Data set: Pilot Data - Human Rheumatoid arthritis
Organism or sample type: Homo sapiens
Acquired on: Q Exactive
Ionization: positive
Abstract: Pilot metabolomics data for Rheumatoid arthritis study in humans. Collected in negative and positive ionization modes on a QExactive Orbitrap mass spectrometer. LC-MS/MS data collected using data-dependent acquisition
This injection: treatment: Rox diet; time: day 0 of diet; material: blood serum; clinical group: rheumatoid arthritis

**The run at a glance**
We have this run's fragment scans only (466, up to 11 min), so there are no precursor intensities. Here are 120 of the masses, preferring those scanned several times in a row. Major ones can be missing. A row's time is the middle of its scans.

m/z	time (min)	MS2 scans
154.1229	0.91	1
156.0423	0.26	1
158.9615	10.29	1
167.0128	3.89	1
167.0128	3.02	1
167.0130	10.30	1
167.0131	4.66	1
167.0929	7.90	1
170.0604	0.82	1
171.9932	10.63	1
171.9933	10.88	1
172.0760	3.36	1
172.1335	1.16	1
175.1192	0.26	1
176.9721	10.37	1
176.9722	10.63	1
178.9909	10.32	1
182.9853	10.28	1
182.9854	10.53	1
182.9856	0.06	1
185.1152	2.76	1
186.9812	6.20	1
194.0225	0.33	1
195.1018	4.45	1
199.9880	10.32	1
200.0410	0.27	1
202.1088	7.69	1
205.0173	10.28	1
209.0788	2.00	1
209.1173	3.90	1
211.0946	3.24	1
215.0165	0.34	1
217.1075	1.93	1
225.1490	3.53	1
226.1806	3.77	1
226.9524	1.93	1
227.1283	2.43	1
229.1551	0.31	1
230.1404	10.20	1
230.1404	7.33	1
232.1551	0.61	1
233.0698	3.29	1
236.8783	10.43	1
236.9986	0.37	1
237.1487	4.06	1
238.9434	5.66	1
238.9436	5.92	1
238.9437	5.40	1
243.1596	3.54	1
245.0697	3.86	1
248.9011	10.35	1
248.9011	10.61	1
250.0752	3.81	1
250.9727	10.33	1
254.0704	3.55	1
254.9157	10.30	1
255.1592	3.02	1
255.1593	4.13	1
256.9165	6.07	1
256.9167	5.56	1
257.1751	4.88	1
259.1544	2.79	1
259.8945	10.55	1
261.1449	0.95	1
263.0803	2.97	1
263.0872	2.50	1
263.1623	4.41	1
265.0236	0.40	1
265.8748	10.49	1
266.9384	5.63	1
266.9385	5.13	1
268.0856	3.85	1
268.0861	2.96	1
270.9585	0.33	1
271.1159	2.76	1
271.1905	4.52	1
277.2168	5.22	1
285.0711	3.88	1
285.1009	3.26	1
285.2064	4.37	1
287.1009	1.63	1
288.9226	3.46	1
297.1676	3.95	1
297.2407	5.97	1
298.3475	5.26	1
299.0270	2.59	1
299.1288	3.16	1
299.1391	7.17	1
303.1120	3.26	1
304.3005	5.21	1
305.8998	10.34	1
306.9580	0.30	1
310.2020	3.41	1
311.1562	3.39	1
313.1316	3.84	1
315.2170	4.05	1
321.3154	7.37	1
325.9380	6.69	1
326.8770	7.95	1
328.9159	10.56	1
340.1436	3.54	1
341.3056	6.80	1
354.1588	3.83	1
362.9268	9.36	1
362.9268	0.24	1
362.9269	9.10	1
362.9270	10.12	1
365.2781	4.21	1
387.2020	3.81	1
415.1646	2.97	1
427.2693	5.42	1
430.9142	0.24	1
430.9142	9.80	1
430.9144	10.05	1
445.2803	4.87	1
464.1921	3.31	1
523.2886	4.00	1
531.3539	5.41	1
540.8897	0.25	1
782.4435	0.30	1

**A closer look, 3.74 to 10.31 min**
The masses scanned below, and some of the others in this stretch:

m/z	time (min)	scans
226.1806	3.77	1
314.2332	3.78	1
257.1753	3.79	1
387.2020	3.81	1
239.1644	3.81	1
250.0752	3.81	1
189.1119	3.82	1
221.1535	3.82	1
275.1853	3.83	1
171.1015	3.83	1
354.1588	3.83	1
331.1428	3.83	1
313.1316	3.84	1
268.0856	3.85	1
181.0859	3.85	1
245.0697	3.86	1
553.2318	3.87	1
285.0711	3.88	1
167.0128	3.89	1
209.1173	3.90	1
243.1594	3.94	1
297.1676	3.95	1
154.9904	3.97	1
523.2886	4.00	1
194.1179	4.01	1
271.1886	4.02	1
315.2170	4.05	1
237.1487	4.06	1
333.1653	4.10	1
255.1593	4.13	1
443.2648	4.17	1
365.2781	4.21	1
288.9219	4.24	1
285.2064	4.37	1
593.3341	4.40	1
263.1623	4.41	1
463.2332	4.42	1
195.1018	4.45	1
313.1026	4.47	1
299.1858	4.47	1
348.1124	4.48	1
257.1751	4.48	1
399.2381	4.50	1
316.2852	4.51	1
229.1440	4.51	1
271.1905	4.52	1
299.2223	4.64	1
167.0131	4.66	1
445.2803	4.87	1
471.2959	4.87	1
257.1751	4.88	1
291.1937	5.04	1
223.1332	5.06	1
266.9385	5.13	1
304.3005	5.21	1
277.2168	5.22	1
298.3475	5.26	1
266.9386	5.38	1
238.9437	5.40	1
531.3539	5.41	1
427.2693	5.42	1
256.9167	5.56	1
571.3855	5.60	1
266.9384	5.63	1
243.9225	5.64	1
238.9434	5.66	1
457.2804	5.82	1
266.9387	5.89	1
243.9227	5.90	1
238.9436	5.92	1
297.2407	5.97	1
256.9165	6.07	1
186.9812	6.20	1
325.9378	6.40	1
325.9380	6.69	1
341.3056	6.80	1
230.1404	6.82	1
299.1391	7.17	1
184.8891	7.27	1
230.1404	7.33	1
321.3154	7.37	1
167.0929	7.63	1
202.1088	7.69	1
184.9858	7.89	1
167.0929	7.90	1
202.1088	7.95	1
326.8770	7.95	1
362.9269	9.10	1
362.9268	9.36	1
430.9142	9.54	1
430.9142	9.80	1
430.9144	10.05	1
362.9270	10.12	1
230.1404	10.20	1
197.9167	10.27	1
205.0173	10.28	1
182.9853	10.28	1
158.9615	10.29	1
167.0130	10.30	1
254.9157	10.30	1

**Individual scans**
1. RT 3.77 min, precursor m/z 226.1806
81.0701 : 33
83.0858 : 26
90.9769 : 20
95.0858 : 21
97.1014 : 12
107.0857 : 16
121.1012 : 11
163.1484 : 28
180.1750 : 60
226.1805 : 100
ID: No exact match. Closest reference: FA 13:1;O2 ([M+H-H2O]+ 227.1642), shifted by -0.9840 (+HN -O). 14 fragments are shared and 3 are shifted. Ion formula C13H24NO2+. The formula is firmer than the structure.
Peaks: 226.1805 precursor; 180.1750 C12H22N+ loss of CH2O2; 163.1484 C12H19+ loss of CH5NO2; 121.1012 C9H13+ loss of C4H11NO2; 107.0857 C8H11+ loss of C5H13NO2; 97.1014 C7H13+ loss of C6H11NO2; 95.0858 C7H11+ loss of C6H13NO2; 83.0858 C6H11+ loss of C7H13NO2; 81.0701 C6H9+ loss of C7H15NO2

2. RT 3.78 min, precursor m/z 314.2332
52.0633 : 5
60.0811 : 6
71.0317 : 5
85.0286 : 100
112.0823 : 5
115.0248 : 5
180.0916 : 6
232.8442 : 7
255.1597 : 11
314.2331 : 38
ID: [M+H]+ of CAR 10:1, C17H31NO4 (rule-based lipid annotation). Double-bond position and branching are not determined.
Peaks: 314.2331 precursor; 255.1597 C14H23O4+ loss of C3H9N; 85.0286 C4H5O2+; 60.0811 C3H10N+

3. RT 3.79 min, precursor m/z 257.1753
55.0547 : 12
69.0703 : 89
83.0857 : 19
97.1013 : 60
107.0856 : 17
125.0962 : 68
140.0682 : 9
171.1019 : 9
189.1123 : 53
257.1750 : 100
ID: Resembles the [M+H]+ spectrum of Azelaic acid (O=C(O)CCCCCCCC(=O)O, m/z 189.1121); the precursor differs by +C5H8. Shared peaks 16, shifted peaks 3. Likely C14H24O4, observed as [M+H]+. The scaffold is a hypothesis.
Peaks: 257.1750 precursor; 189.1123 C9H17O4+ loss of C5H8; 171.1019 C9H15O3+ loss of C5H10O; 125.0962 C8H13O+ loss of C6H12O3; 107.0856 C8H11+ loss of C6H14O4; 97.1013 C7H13+ loss of C7H12O4; 83.0857 C6H11+ loss of C8H14O4; 69.0703 C5H9+ loss of C9H16O4; 55.0547 C4H7+

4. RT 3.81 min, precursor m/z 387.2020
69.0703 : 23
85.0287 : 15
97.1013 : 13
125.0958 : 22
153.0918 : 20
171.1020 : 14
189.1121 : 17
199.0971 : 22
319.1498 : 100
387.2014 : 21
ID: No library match. No formula scored well. By mass alone: 171.1020 C9H15O3+, 153.0918 C9H13O2+, 97.1013 C7H13+, 85.0287 C4H5O2+, 69.0703 C5H9+.

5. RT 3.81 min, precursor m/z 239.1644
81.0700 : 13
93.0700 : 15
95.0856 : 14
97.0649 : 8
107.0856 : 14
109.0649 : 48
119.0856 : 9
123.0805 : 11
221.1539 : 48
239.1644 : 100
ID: Comes out with scan 3, and the two masses fit one molecule, C14H24O4, as [M+H]+ there and [M+H-H2O]+ here. So this ion is probably C14H23O3+.
Peaks: 239.1644 precursor; 221.1539 C14H21O2+ loss of H2O; 123.0805 C8H11O+ loss of C6H12O2; 119.0856 C9H11+ loss of C5H12O3; 109.0649 C7H9O+ loss of C7H14O2; 107.0856 C8H11+ loss of C6H12O3; 97.0649 C6H9O+ loss of C8H14O2; 95.0856 C7H11+ loss of C7H12O3; 93.0700 C7H9+ loss of C7H14O3; 81.0700 C6H9+ loss of C8H14O3

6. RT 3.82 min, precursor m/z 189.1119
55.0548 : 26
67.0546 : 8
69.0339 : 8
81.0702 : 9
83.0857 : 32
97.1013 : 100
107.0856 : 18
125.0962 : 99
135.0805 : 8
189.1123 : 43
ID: Level 2: Azelaic acid | C9H16O4 | [M+H]+ | O=C(O)CCCCCCCC(=O)O Lipid shorthand: FA 9:1;O2.
Peaks: 189.1123 precursor; 135.0805 C9H11O+ loss of 3 H2O; 125.0962 C8H13O+ loss of CH2O2 + H2O; 107.0856 C8H11+; 97.1013 C7H13+ loss of C2H4O4; 83.0857 C6H11+ loss of C3H6O4; 81.0702 C6H9+ loss of C3H8O4; 69.0339 C4H5O+ loss of C5H12O3; 67.0546 C5H7+ loss of C4H10O4; 55.0548 C4H7+ loss of C5H10O4

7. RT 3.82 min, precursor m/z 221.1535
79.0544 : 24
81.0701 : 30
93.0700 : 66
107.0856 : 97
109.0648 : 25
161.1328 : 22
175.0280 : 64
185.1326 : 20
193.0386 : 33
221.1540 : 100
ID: Elutes with scan 3, and the two masses fit one molecule, C14H24O4, as [M+H]+ there and [M+H-2H2O]+ here. So this ion is probably C14H21O2+.
Peaks: 221.1540 precursor; 185.1326 C14H17+ loss of 2 H2O; 161.1328 C12H17+ loss of C2H4O2; 109.0648 C7H9O+ loss of C7H12O; 107.0856 C8H11+ loss of C6H10O2; 93.0700 C7H9+ loss of C7H12O2; 81.0701 C6H9+ loss of C8H12O2; 79.0544 C6H7+ loss of C8H14O2

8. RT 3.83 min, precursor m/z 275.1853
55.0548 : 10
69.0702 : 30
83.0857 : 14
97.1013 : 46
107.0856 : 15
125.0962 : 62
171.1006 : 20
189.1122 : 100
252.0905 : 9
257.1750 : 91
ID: Likely formula C14H26O5 ([M+H]+, ion C14H27O5+). (p = 0.97). Likely class: Hydroxy acids and derivatives.
Peaks: 257.1750 C14H25O4+ loss of H2O; 189.1122 C9H17O4+ loss of C5H10O; 125.0962 C8H13O+ loss of C6H14O4; 107.0856 C8H11+; 97.1013 C7H13+ loss of C7H14O5; 83.0857 C6H11+ loss of C8H16O5; 69.0702 C5H9+; 55.0548 C4H7+

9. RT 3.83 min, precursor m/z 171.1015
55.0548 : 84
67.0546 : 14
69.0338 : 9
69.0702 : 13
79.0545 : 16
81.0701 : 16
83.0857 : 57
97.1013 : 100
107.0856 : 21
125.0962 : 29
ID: Comes out with scan 6, and the two masses fit one molecule, C9H16O4, as [M+H]+ there and [M+H-H2O]+ here. So this ion is probably C9H15O3+.
Peaks: 125.0962 C8H13O+ loss of CH2O2; 107.0856 C8H11+ loss of CH2O2 + H2O; 97.1013 C7H13+ loss of C2H2O3; 83.0857 C6H11+ loss of C3H4O3; 81.0701 C6H9+ loss of C3H6O3; 79.0545 C6H7+ loss of C3H8O3; 69.0702 C5H9+ loss of C4H6O3; 69.0338 C4H5O+ loss of C5H10O2; 67.0546 C5H7+ loss of C4H8O3; 55.0548 C4H7+ loss of C5H8O3

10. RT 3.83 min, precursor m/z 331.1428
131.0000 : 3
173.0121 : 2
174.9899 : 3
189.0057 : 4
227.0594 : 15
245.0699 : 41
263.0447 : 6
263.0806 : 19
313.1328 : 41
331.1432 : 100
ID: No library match. No formula scored well. Mass differences fit H2O to 313.1328, C5H8 to 263.0806.

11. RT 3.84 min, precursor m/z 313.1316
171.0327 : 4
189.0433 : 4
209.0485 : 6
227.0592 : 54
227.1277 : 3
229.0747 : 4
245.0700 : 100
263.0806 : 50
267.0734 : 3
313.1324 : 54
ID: Likely metal adduct ion. (p = 0.77)

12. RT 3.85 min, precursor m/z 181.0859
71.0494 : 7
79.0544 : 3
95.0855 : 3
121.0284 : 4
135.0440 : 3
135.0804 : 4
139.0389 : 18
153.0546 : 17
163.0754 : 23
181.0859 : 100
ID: Likely formula C10H12O3 ([M+H]+, ion C10H13O3+). (p = 0.81).
Chance of each structure for C10H12O3 [M+H]+: 1-(2,4-Dihydroxyphenyl)-1-butanone, CCCC(=O)c1ccc(O)cc1O 7%; 4-hydroxy-6-[(E)-pent-1-enyl]pyran-2-one, CCCC=Cc1cc(O)cc(=O)o1 5%; other 88%
Peaks: 181.0859 precursor; 163.0754 C10H11O2+ loss of H2O; 153.0546 C8H9O3+ loss of C2H4; 139.0389 C7H7O3+ loss of C3H6; 135.0804 C9H11O+ loss of CH2O2; 135.0440 C8H7O2+ loss of C2H6O; 121.0284 C7H5O2+ loss of C3H8O; 95.0855 C7H11+ loss of C3H2O3; 79.0544 C6H7+ loss of C4H6O3; 71.0494 C4H7O+ loss of C6H6O2

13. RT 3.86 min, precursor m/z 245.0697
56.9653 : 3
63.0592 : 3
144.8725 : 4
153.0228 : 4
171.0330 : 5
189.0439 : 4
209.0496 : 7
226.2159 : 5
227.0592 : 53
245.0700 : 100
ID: Likely metal adduct ion. (p = 0.92)

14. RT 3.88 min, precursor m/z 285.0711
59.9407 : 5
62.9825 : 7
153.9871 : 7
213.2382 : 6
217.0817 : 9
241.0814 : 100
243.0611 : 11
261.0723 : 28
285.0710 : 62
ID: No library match. Formula candidates: C14H18ClO2S+ 0.38; C11H13N2O7+ 0.18. Mass differences fit C2H2O to 243.0611, CO2 to 241.0814.

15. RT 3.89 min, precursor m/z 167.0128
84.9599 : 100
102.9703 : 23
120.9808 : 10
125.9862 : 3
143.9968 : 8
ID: Likely inorganic or metal-containing ion. (p = 0.80)

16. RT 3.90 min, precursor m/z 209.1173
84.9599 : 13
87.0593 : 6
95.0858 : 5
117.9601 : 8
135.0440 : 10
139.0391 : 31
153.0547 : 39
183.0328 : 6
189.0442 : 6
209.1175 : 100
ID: Best ion formula, uncertain: C12H17O3+. The call may need more than this one scan. (p = 0.84).
Peaks: 209.1175 precursor; 153.0547 C8H9O3+ loss of C4H8; 139.0391 C7H7O3+ loss of C5H10; 135.0440 C8H7O2+ loss of C4H10O; 95.0858 C7H11+ loss of C5H6O3

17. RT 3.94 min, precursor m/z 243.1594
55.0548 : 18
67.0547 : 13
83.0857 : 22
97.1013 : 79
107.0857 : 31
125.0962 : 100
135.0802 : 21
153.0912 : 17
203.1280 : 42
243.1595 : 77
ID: Ion formula C13H23O4+; adduct and structure open. (p = 1.00).
Peaks: 243.1595 precursor; 203.1280 C10H19O4+ loss of C3H4; 153.0912 C9H13O2+ loss of C4H10O2; 125.0962 C8H13O+ loss of C5H10O3; 107.0857 C8H11+ loss of C5H12O4; 97.1013 C7H13+ loss of C6H10O4; 83.0857 C6H11+ loss of C7H12O4; 67.0547 C5H7+ loss of C8H16O4; 55.0548 C4H7+ loss of C9H16O4

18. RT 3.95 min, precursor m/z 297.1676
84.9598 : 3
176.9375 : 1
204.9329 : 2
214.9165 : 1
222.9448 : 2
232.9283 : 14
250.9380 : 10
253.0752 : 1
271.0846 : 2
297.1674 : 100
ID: Likely inorganic or metal-containing ion. (p = 0.80)

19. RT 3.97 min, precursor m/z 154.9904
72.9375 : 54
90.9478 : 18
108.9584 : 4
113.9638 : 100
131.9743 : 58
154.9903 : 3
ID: Likely inorganic or metal-containing ion. (p = 0.80)

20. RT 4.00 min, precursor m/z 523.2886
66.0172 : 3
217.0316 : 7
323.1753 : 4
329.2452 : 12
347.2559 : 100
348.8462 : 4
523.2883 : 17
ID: Likely formula C26H44O9 ([M+Na]+, ion C26H44NaO9+). (p = 0.98).
Peaks: 523.2883 precursor; 347.2559 C20H36NaO3+ loss of C6H8O6; 329.2452 C20H34NaO2+ loss of C6H10O7; 217.0316 C6H10NaO7+

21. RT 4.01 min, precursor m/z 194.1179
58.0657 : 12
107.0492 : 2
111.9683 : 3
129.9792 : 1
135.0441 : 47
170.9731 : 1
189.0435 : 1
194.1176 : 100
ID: Tentatively (4-carboxyphenyl)methyl-trimethylazanium, C[N+](C)(C)Cc1ccc(C(=O)O)cc1 (C11H16NO2, [M]+). (p = 0.58).
Chance of each structure for C11H16NO2 [M]+: (4-carboxyphenyl)methyl-trimethylazanium, C[N+](C)(C)Cc1ccc(C(=O)O)cc1 58%; (3-carboxyphenyl)methyl-trimethylazanium, C[N+](C)(C)Cc1cccc(C(=O)O)c1 6%; other 36%
Peaks: 194.1176 precursor; 135.0441 C8H7O2+ loss of C3H9N; 107.0492 C7H7O+ loss of C4H9NO; 58.0657 C3H8N+ loss of C8H8O2

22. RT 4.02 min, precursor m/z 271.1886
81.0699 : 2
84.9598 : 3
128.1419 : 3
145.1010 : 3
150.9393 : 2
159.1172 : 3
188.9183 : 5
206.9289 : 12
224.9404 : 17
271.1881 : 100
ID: Likely inorganic or metal-containing ion. (p = 0.80)

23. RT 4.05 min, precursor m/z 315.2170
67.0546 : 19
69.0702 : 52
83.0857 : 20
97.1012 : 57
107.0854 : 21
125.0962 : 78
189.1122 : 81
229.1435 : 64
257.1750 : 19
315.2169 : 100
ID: Best ion formula, uncertain: C17H31O5+. (p = 0.59).
Peaks: 315.2169 precursor; 257.1750 C14H25O4+ loss of C3H6O; 229.1435 C12H21O4+ loss of C5H10O; 189.1122 C9H17O4+ loss of C8H14O; 125.0962 C8H13O+ loss of C9H18O4; 107.0854 C8H11+; 97.1012 C7H13+; 83.0857 C6H11+; 69.0702 C5H9+; 67.0546 C5H7+

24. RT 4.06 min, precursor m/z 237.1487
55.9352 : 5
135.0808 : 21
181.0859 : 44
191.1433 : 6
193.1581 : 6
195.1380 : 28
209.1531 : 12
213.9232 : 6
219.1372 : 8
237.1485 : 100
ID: Ion formula C14H21O3+; adduct and structure open. (p = 1.00).
Peaks: 237.1485 precursor; 219.1372 C14H19O2+ loss of H2O; 209.1531 C13H21O2+ loss of CO; 195.1380 C12H19O2+ loss of C2H2O; 193.1581 C13H21O+ loss of CO2; 191.1433 C13H19O+ loss of CH2O2; 181.0859 C10H13O3+ loss of C4H8; 135.0808 C9H11O+ loss of C5H10O2

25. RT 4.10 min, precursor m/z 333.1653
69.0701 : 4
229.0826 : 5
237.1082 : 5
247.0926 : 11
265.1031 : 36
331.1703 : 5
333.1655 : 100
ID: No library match. No formula scored well. Mass differences fit C5H8 to 265.1031. By mass alone: 69.0701 C5H9+.

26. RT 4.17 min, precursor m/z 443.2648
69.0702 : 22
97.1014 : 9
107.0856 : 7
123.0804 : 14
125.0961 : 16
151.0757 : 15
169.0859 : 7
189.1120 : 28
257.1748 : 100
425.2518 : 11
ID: Ion formula C23H39O8+; adduct and structure open. (p = 0.96).
Peaks: 257.1748 C14H25O4+ loss of C9H14O4; 189.1120 C9H17O4+; 169.0859 C9H13O3+; 151.0757 C9H11O2+; 125.0961 C8H13O+; 123.0804 C8H11O+; 107.0856 C8H11+; 97.1014 C7H13+; 69.0702 C5H9+

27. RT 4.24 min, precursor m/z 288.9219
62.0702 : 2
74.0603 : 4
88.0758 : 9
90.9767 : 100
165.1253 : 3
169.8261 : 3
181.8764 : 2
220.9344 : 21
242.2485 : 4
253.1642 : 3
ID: Likely inorganic or metal-containing ion. (p = 0.80)

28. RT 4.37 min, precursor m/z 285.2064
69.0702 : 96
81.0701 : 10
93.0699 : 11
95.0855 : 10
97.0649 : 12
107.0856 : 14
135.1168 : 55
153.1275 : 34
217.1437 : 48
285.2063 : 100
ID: Likely formula C16H28O4 ([M+H]+, ion C16H29O4+). (p = 0.75).
Chance of each structure for C16H28O4 [M+H]+: 3,3-dimethyl-1,5-dioxacyclohexadecane-6,16-dione, CC1(C)COC(=O)CCCCCCCCCC(=O)OC1 24%; 1,7-dioxacyclooctadecane-8,18-dione, O=C1CCCCCCCCCC(=O)OCCCCCO1 22%; other 54%
Peaks: 285.2063 precursor; 217.1437 C11H21O4+ loss of C5H8; 153.1275 C10H17O+ loss of C6H12O3; 135.1168 C10H15+ loss of C6H14O4; 107.0856 C8H11+ loss of C8H18O4; 97.0649 C6H9O+ loss of C10H20O3; 95.0855 C7H11+ loss of C9H18O4; 93.0699 C7H9+ loss of C9H20O4; 81.0701 C6H9+; 69.0702 C5H9+

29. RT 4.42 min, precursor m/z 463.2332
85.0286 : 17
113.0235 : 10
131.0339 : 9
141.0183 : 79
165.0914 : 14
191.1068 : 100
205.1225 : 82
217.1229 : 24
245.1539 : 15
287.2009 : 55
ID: Ion formula C25H35O8+; adduct and structure open. (p = 0.98).
Peaks: 287.2009 C19H27O2+ loss of C6H8O6; 245.1539 C16H21O2+; 217.1229 C14H17O2+; 205.1225 C13H17O2+; 191.1068 C12H15O2+; 165.0914 C10H13O2+; 141.0183 C6H5O4+; 131.0339 C5H7O4+; 113.0235 C5H5O3+; 85.0286 C4H5O2+

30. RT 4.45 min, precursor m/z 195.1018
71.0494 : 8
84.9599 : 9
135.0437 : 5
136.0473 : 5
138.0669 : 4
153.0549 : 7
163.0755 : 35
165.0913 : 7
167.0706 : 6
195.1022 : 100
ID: Ion formula C11H15O3+; adduct and structure open. (p = 1.00).
Peaks: 195.1022 precursor; 167.0706 C9H11O3+ loss of C2H4; 165.0913 C10H13O2+ loss of CH2O; 163.0755 C10H11O2+ loss of CH4O; 153.0549 C8H9O3+ loss of C3H6; 138.0669 C8H10O2+•; 135.0437 C8H7O2+ loss of C3H8O; 71.0494 C4H7O+ loss of C7H8O2

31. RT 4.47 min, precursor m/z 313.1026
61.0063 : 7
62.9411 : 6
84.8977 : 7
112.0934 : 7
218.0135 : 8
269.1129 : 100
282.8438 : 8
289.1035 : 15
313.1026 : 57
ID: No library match. Formula candidates: C13H17N2O7+ 0.14. Mass differences fit CO2 to 269.1129.

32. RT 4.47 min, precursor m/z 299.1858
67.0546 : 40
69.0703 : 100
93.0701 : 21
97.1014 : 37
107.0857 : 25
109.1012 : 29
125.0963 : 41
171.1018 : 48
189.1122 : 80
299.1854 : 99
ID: Ion formula C16H27O5+; adduct and structure open. (p = 0.99).
Peaks: 299.1854 precursor; 189.1122 C9H17O4+ loss of C7H10O; 171.1018 C9H15O3+ loss of C7H12O2; 125.0963 C8H13O+ loss of C8H14O4; 109.1012 C8H13+ loss of C8H14O5; 107.0857 C8H11+ loss of C8H16O5; 97.1014 C7H13+; 93.0701 C7H9+; 69.0703 C5H9+; 67.0546 C5H7+

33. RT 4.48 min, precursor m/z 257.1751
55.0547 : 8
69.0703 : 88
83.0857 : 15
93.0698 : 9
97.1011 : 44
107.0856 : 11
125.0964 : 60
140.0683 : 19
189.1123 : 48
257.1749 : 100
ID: Ion formula C14H25O4+; adduct and structure open. (p = 1.00).
Peaks: 257.1749 precursor; 189.1123 C9H17O4+ loss of C5H8; 125.0964 C8H13O+ loss of C6H12O3; 107.0856 C8H11+ loss of C6H14O4; 97.1011 C7H13+ loss of C7H12O4; 93.0698 C7H9+ loss of C7H16O4; 83.0857 C6H11+ loss of C8H14O4; 69.0703 C5H9+ loss of C9H16O4; 55.0547 C4H7+

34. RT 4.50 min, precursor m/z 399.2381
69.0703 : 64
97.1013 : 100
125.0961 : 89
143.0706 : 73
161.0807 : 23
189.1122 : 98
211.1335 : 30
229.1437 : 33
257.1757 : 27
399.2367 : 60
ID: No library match. Formula candidates: C21H35O7+ 0.84. Assuming C21H35O7+: fragments: 257.1757 C14H25O4+, 229.1437 C12H21O4+, 211.1335 C12H19O3+, 189.1122 C9H17O4+, 161.0807 C7H13O4+, 143.0706 C7H11O3+, 125.0961 C8H13O+, 97.1013 C7H13+, 69.0703 C5H9+.

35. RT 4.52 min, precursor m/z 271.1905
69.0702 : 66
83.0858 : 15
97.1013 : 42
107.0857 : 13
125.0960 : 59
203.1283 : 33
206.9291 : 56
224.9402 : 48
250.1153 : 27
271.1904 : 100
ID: Best ion formula, uncertain: C15H27O4+. (p = 0.83).
Peaks: 271.1904 precursor; 203.1283 C10H19O4+ loss of C5H8; 125.0960 C8H13O+ loss of C7H14O3; 107.0857 C8H11+ loss of C7H16O4; 97.1013 C7H13+ loss of C8H14O4; 83.0858 C6H11+ loss of C9H16O4; 69.0702 C5H9+

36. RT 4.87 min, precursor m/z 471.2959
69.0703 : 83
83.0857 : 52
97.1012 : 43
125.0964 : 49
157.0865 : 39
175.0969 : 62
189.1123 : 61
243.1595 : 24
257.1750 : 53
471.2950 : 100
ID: Best ion formula, uncertain: C25H43O8+. (p = 0.86).
Peaks: 471.2950 precursor; 257.1750 C14H25O4+; 243.1595 C13H23O4+; 189.1123 C9H17O4+; 175.0969 C8H15O4+; 157.0865 C8H13O3+; 125.0964 C8H13O+; 97.1012 C7H13+; 83.0857 C6H11+; 69.0703 C5H9+

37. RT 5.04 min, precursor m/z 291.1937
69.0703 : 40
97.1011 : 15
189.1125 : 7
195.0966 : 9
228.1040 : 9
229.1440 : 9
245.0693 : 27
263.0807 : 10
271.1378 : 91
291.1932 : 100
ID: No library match. No formula scored well. By mass alone: 97.1011 C7H13+, 69.0703 C5H9+.

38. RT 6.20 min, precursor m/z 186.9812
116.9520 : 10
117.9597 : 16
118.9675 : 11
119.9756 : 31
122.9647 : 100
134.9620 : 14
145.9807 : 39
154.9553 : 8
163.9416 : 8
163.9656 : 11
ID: Likely inorganic or metal-containing ion. (p = 0.80)

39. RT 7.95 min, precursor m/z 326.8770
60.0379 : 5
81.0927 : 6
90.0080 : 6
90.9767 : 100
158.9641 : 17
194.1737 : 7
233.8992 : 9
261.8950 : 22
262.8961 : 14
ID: Likely inorganic or metal-containing ion. (p = 0.80)

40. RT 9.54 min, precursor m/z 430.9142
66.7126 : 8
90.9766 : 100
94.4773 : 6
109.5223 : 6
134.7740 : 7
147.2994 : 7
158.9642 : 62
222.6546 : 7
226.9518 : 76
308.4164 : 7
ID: Likely salt cluster ion. (p = 0.84)

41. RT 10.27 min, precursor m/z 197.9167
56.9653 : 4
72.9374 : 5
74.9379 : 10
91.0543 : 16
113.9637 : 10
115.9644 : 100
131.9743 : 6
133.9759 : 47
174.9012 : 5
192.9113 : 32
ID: Likely inorganic or metal-containing ion. (p = 0.80)

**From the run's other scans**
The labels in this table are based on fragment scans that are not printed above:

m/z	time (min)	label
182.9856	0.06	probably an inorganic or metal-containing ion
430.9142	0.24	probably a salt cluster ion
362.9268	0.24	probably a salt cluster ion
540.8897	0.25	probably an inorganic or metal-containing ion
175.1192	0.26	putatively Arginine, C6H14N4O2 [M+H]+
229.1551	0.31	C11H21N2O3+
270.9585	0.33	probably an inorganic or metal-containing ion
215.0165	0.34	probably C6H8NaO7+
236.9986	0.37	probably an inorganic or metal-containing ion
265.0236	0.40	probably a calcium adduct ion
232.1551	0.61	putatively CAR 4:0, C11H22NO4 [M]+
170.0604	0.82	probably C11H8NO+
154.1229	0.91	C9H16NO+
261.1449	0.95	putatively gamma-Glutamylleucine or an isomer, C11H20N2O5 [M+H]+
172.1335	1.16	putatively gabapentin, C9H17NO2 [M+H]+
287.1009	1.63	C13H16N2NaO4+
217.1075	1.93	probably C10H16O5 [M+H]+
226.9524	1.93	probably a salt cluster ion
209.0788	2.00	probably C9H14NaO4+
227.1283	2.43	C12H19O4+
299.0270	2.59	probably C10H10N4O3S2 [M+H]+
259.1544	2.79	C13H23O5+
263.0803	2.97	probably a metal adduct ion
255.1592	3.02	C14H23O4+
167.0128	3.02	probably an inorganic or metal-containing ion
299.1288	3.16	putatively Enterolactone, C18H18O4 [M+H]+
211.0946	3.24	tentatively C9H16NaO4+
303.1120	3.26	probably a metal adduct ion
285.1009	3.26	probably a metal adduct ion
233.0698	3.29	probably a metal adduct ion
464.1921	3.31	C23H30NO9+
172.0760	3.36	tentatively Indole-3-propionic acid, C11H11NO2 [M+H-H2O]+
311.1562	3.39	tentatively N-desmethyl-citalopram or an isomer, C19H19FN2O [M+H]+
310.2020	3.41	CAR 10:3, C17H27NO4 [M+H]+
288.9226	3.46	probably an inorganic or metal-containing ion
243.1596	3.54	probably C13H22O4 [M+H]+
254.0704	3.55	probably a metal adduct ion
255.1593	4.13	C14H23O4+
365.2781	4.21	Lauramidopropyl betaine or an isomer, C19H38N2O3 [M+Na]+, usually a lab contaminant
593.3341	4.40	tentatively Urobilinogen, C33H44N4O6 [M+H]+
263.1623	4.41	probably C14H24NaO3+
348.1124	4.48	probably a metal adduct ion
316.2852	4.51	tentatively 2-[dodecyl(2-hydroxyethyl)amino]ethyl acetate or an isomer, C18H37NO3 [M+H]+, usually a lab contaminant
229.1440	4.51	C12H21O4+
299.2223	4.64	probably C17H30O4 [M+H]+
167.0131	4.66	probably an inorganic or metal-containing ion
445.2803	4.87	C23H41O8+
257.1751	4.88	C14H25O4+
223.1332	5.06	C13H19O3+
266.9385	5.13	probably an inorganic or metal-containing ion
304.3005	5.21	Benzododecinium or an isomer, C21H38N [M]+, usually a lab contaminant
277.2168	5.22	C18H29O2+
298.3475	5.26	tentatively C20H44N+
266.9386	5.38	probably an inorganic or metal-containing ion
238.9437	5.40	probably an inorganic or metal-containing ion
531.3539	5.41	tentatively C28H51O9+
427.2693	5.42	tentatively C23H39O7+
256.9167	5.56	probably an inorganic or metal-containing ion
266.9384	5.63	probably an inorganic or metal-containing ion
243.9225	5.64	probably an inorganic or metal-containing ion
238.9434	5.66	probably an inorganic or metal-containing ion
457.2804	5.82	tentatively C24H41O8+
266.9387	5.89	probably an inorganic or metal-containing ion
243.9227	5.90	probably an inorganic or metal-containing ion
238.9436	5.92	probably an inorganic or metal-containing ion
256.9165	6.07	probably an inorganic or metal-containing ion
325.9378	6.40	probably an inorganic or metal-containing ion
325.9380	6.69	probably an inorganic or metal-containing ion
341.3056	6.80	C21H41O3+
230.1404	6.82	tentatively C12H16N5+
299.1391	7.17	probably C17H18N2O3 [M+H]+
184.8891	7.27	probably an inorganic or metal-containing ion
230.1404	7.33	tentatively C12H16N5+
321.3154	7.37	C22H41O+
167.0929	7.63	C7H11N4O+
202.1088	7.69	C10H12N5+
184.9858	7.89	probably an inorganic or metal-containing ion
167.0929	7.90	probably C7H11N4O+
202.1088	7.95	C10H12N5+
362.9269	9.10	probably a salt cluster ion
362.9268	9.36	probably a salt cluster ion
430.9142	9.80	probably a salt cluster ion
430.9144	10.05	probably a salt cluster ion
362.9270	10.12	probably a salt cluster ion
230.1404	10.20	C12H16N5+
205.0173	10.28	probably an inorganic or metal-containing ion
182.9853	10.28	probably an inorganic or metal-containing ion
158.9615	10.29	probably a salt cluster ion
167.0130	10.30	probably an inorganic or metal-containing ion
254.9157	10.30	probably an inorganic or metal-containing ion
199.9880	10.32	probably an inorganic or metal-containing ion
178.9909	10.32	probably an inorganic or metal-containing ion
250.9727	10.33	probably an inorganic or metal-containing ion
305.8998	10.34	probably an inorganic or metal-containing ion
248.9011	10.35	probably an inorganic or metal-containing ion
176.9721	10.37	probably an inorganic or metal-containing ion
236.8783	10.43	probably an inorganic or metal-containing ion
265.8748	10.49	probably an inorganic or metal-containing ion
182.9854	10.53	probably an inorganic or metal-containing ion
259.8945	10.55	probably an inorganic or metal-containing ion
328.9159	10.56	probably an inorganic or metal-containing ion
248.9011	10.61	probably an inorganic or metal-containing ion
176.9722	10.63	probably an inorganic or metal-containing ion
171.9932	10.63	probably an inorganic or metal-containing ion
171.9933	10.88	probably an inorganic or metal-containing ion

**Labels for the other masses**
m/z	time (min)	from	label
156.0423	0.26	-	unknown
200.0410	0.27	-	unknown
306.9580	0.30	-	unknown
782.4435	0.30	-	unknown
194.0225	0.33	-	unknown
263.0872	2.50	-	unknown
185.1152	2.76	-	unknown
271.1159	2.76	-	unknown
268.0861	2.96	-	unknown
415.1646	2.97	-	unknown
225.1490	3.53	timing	probably [M+H-H2O]+ of the molecule that gives 243.1596 (C13H22O4)
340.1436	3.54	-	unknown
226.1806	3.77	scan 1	C13H24NO2+
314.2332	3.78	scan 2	CAR 10:1, C17H31NO4 [M+H]+
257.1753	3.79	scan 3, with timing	probably [M+H-H2O]+ of the molecule that gives 275.1853 (C14H26O5)
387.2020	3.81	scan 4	unknown
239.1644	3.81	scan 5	C14H23O3+
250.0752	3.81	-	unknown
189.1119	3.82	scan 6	putatively Azelaic acid, C9H16O4 [M+H]+
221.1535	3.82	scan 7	C14H21O2+
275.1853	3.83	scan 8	probably C14H26O5 [M+H]+
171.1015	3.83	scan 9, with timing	probably [M+H-H2O]+ of the molecule that gives 189.1119 (putatively Azelaic acid)
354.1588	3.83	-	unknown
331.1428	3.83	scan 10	unknown
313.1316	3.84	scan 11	probably a metal adduct ion
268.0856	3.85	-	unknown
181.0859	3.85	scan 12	probably C10H12O3 [M+H]+
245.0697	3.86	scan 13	probably a metal adduct ion
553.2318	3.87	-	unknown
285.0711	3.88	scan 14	unknown
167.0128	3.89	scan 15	probably an inorganic or metal-containing ion
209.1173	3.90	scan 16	tentatively C12H17O3+
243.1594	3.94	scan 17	C13H23O4+
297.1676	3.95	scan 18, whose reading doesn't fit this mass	unknown
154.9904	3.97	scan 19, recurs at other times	probably an inorganic or metal-containing ion (perhaps background, or a peak's tail)
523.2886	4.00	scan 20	probably C26H44O9 [M+Na]+
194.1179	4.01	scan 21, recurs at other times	tentatively (4-carboxyphenyl)methyl-trimethylazanium, C11H16NO2 [M]+, usually a lab contaminant (perhaps background, or a peak's tail)
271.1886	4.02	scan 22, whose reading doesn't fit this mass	unknown
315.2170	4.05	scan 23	tentatively C17H31O5+
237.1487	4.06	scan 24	C14H21O3+
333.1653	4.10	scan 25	unknown
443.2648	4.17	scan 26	C23H39O8+
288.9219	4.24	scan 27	probably an inorganic or metal-containing ion
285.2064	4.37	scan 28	probably C16H28O4 [M+H]+
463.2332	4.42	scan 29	C25H35O8+
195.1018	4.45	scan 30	C11H15O3+
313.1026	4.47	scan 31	unknown
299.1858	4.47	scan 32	C16H27O5+
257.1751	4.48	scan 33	C14H25O4+
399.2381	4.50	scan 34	unknown
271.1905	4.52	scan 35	tentatively C15H27O4+
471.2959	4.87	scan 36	tentatively C25H43O8+
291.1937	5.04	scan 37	unknown
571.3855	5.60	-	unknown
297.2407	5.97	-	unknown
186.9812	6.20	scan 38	probably an inorganic or metal-containing ion
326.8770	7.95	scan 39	probably an inorganic or metal-containing ion
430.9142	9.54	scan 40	probably a salt cluster ion
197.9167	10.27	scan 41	probably an inorganic or metal-containing ion

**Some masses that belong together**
- At 3.54 min, 2 masses probably come from one molecule, C13H22O4: 243.1596 [M+H]+ and 225.1490 [M+H-H2O]+.
- At 3.82 min, 2 masses probably come from one molecule, putatively Azelaic acid (C9H16O4): 189.1119 [M+H]+ and 171.1015 [M+H-H2O]+.
- At 3.83 min, 2 masses probably come from one molecule, C14H26O5: 275.1853 [M+H]+ and 257.1753 [M+H-H2O]+.